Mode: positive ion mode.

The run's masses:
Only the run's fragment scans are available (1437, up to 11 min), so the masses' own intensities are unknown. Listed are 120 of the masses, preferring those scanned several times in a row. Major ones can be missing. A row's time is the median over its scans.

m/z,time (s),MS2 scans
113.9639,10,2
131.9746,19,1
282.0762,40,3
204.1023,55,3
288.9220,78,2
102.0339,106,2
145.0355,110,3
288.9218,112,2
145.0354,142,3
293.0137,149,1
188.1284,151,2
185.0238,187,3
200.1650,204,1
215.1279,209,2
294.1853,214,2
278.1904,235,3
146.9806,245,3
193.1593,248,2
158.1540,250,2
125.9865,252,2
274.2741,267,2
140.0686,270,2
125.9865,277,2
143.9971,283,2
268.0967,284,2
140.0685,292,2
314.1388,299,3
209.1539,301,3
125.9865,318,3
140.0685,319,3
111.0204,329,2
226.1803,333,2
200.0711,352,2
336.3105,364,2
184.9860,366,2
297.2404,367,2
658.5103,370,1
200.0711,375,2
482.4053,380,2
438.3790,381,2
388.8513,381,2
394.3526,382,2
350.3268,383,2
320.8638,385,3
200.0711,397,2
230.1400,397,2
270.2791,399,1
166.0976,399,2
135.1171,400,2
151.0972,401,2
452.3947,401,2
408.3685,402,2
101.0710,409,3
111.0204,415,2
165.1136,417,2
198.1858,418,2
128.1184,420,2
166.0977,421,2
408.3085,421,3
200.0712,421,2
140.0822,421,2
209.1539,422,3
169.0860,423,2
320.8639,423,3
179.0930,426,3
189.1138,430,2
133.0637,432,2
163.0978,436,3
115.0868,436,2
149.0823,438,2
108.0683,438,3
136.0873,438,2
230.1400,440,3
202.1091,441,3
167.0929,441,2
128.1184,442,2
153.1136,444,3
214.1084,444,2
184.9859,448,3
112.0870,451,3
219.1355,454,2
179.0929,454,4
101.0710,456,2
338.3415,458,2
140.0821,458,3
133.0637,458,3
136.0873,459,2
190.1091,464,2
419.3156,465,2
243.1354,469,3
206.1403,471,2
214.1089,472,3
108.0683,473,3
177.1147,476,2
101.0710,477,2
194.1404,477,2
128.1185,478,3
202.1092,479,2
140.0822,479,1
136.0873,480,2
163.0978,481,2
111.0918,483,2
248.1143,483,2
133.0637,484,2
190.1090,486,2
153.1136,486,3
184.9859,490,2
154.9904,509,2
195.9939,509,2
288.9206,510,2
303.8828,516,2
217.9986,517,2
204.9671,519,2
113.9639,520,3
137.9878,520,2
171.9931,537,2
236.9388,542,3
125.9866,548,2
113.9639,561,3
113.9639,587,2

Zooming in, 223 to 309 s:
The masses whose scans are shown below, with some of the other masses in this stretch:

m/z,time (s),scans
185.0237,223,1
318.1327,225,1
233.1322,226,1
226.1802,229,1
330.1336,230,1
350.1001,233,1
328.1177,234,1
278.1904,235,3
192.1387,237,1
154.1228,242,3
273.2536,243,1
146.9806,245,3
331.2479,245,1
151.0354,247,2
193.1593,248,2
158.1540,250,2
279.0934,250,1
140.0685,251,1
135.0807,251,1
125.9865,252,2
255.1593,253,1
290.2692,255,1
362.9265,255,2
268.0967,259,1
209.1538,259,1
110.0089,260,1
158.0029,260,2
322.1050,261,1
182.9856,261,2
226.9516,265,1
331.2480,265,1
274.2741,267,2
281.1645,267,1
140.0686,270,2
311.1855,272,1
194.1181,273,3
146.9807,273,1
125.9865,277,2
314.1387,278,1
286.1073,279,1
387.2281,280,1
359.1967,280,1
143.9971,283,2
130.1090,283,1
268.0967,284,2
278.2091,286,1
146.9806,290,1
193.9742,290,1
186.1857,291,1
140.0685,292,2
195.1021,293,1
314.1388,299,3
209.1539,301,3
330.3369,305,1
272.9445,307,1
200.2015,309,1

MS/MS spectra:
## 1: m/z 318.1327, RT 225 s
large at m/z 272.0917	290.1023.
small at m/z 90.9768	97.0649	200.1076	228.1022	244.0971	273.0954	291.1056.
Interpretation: C17H20NO5+; most likely C17H19NO5 as [M+H]+. No structure assigned. Confidence 0.88.
Peaks: m/z 200.1076 C13H14NO+; m/z 228.1022 C14H14NO2+; m/z 272.0917 C15H14NO4+; m/z 290.1023 C15H16NO5+

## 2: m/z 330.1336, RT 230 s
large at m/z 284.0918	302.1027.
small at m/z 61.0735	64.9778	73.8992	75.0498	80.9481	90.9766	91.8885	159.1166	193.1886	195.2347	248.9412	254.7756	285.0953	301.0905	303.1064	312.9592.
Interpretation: C18H20NO5+; most likely C18H19NO5 as [M+H]+. No structure assigned. A better scan would help confirm this. Confidence 0.86.
Peaks: m/z 159.1166 C12H15+; m/z 284.0918 C16H14NO4+; m/z 302.1027 C16H16NO5+

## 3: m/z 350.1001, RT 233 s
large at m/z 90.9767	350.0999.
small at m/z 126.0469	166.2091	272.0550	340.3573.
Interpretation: The ion is C18H17NNaO5+. This ion alone may not settle the call.

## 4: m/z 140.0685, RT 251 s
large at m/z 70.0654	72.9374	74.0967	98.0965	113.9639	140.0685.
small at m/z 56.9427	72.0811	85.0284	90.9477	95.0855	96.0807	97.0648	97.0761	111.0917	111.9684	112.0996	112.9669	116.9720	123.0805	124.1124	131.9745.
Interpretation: Fragments with one fitting formula: 72.0811 C4H10N+, 70.0654 C4H8N+. Possible markers: 70.0654 (proline immonium). No confident formula. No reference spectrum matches.

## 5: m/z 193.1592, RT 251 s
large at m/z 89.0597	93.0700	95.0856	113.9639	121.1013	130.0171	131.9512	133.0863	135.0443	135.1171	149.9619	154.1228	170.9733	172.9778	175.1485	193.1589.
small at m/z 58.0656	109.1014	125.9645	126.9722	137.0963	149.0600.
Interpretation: Losses from the precursor: H2O to 175.1485, C4H8 to 137.0963. Fragments with one fitting formula: 137.0963 C9H13O+, 135.1171 C10H15+, 121.1013 C9H13+, 109.1014 C8H13+, 95.0856 C7H11+, 93.0700 C7H9+. No confident formula. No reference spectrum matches.

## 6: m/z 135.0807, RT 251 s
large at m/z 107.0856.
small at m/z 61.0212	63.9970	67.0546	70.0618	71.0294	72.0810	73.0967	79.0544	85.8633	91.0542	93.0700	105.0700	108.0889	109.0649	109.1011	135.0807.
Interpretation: C9H11O+; most likely C9H10O as [M+H]+. No structure assigned. Confidence 0.87. Class: Benzene and substituted derivatives.
Candidates for C9H10O [M+H]+, with the chance of each: 3,4-Dimethylbenzaldehyde, Cc1ccc(C=O)cc1C, p=0.15; 2,4-Dimethylbenzaldehyde, Cc1ccc(C=O)c(C)c1, p=0.07; 3,5-Dimethylbenzaldehyde, Cc1cc(C)cc(C=O)c1, p=0.04; something else, p=0.74
Peaks: m/z 91.0542 C7H7+; m/z 93.0700 C7H9+; m/z 105.0700 C8H9+; m/z 107.0856 C8H11+; m/z 109.0649 C7H9O+; m/z 135.0807 precursor

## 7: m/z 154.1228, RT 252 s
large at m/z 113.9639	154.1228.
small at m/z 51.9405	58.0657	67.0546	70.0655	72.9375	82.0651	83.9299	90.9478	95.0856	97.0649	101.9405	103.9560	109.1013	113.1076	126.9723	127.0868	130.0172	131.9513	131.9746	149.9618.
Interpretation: Tentative composition C9H16NO+.

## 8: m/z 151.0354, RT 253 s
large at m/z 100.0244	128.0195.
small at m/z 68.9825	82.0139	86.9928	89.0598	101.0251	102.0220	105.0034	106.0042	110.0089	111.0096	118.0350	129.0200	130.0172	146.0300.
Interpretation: Reads as magnesium adduct ion (MgC5H7N2O2+). Confidence 0.79.

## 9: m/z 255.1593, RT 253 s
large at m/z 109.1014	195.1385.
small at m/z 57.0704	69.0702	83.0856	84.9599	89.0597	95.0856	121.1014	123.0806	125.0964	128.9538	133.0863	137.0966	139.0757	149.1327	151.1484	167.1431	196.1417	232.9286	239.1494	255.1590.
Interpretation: C14H23O4+; most likely C14H22O4 as [M+H]+. No structure assigned. Confidence 0.87.
Peaks: m/z 57.0704 C4H9+; m/z 69.0702 C5H9+; m/z 83.0856 C6H11+; m/z 95.0856 C7H11+; m/z 109.1014 C8H13+; m/z 121.1014 C9H13+; m/z 123.0806 C8H11O+; m/z 125.0964 C8H13O+; m/z 137.0966 C9H13O+; m/z 139.0757 C8H11O2+; m/z 149.1327 C11H17+; m/z 151.1484 C11H19+; m/z 167.1431 C11H19O+; m/z 195.1385 C12H19O2+; m/z 255.1590 precursor

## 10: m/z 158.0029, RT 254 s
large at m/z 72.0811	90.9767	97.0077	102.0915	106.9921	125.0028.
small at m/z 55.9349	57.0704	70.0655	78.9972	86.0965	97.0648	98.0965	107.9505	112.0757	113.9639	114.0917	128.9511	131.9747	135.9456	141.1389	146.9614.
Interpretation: No confident formula. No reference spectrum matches.

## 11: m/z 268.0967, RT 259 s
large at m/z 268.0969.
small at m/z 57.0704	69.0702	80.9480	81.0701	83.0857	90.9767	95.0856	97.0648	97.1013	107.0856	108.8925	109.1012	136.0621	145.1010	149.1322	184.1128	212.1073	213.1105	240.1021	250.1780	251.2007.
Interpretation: The ion is C16H14NO3+. A better scan would help confirm this. Confidence 0.92.
Peaks: m/z 81.0701 C6H9+; m/z 97.0648 C6H9O+; m/z 184.1128 C13H14N+; m/z 212.1073 C14H14NO+; m/z 240.1021 C15H14NO2+; m/z 268.0969 precursor

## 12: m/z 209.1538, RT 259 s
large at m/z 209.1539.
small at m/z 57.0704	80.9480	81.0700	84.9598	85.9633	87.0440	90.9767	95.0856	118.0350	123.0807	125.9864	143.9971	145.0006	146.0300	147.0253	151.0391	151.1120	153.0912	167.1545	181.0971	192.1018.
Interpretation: The ion is C13H21O2+. A better scan would help confirm this.

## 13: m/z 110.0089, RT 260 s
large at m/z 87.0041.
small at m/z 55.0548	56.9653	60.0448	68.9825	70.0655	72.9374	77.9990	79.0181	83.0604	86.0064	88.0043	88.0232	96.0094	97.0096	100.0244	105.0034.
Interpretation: Reads as magnesium adduct ion (MgC3H4NO2+). Confidence 0.94.

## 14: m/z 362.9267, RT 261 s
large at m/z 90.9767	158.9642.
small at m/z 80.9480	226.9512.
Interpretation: Likely salt cluster ion. Confidence 0.80.

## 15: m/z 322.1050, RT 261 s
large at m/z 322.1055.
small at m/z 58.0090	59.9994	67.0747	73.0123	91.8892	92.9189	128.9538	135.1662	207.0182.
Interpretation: The ion is C17H17NNaO4+. This ion alone may not settle the call.

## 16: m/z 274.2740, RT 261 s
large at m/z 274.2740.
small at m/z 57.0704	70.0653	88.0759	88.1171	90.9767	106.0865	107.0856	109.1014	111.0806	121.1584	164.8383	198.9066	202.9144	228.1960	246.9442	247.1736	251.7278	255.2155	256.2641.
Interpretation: The ion is C16H36NO2+.

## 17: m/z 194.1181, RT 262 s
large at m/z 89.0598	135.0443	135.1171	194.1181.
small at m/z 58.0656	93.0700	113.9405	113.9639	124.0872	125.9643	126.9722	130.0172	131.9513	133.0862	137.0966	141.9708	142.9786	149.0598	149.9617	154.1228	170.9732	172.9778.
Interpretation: Tentative composition C11H16NO2+. A better scan would help confirm this.

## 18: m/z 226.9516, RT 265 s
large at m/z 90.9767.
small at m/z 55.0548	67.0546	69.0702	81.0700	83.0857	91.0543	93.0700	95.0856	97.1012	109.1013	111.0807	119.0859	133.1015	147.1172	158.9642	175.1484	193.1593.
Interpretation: Likely salt cluster ion. Confidence 0.95.

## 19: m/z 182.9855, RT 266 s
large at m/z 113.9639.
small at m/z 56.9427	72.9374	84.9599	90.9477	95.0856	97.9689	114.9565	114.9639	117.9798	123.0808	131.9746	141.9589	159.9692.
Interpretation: Likely inorganic or metal-containing ion. Confidence 0.80.

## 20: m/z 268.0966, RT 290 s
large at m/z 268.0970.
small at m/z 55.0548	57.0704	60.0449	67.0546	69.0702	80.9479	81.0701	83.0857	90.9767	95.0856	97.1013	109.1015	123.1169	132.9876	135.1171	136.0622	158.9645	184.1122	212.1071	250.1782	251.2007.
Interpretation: The ion is C16H14NO3+. A better scan would help confirm this.

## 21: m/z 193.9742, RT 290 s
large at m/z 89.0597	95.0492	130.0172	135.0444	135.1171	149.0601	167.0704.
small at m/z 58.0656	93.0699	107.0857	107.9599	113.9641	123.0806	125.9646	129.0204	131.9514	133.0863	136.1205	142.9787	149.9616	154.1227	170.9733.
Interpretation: No confident formula. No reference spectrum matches.

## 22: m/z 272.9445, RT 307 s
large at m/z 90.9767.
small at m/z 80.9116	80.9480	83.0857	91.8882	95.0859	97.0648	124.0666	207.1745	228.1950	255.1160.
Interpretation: Likely inorganic or metal-containing ion. Confidence 0.80.

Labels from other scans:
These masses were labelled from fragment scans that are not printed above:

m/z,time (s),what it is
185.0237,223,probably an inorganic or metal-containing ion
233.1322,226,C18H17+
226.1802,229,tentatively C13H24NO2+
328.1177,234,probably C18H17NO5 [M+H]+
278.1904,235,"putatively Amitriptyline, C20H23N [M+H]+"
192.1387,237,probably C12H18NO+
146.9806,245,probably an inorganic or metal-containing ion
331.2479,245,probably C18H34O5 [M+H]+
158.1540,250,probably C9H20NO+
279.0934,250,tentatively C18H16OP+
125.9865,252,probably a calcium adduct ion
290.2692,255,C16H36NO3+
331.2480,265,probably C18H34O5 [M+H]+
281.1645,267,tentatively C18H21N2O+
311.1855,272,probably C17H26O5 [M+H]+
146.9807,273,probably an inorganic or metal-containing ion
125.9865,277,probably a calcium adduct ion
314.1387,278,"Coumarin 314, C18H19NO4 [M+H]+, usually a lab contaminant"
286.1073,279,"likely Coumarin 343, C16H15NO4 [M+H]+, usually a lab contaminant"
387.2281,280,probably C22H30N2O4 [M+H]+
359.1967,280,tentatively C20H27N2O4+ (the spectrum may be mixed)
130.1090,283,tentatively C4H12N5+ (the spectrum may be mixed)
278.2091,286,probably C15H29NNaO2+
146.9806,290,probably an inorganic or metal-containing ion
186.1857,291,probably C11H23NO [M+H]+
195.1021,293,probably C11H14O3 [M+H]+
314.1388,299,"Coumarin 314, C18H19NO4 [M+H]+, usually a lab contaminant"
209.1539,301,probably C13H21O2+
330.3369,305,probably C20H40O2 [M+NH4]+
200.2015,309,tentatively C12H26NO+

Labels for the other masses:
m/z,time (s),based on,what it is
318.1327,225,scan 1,probably C17H19NO5 [M+H]+
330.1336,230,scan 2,probably C18H19NO5 [M+H]+
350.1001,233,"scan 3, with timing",probably [M+Na]+ of the molecule that gives 328.1177 (C18H17NO5)
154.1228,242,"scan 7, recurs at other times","tentatively C9H16NO+ (perhaps background, or a peak's tail)"
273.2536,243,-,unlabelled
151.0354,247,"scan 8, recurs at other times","probably a magnesium adduct ion (perhaps background, or a peak's tail)"
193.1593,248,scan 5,unlabelled
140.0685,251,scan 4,unlabelled
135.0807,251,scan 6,probably C9H10O [M+H]+
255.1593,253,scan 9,probably C14H22O4 [M+H]+
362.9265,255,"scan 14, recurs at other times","probably a salt cluster ion (perhaps background, or a peak's tail)"
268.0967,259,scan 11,probably C16H14NO3+
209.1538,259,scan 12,probably C13H21O2+
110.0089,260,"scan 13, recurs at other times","probably a magnesium adduct ion (perhaps background, or a peak's tail)"
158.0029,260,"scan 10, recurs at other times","unlabelled (perhaps background, or a peak's tail)"
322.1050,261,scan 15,probably C17H17NNaO4+
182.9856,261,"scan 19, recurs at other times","probably an inorganic or metal-containing ion (perhaps background, or a peak's tail)"
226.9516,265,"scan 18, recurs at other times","probably a salt cluster ion (perhaps background, or a peak's tail)"
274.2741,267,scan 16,probably C16H36NO2+
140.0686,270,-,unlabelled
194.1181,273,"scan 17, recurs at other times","tentatively C11H16NO2+ (perhaps background, or a peak's tail)"
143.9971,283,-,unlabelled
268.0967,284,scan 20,probably C16H14NO3+
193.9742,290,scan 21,unlabelled
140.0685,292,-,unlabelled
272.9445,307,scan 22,probably an inorganic or metal-containing ion

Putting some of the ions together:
- At 234 s, 2 masses probably come from one molecule, C18H17NO5: 328.1177 [M+H]+ and 350.1001 [M+Na]+.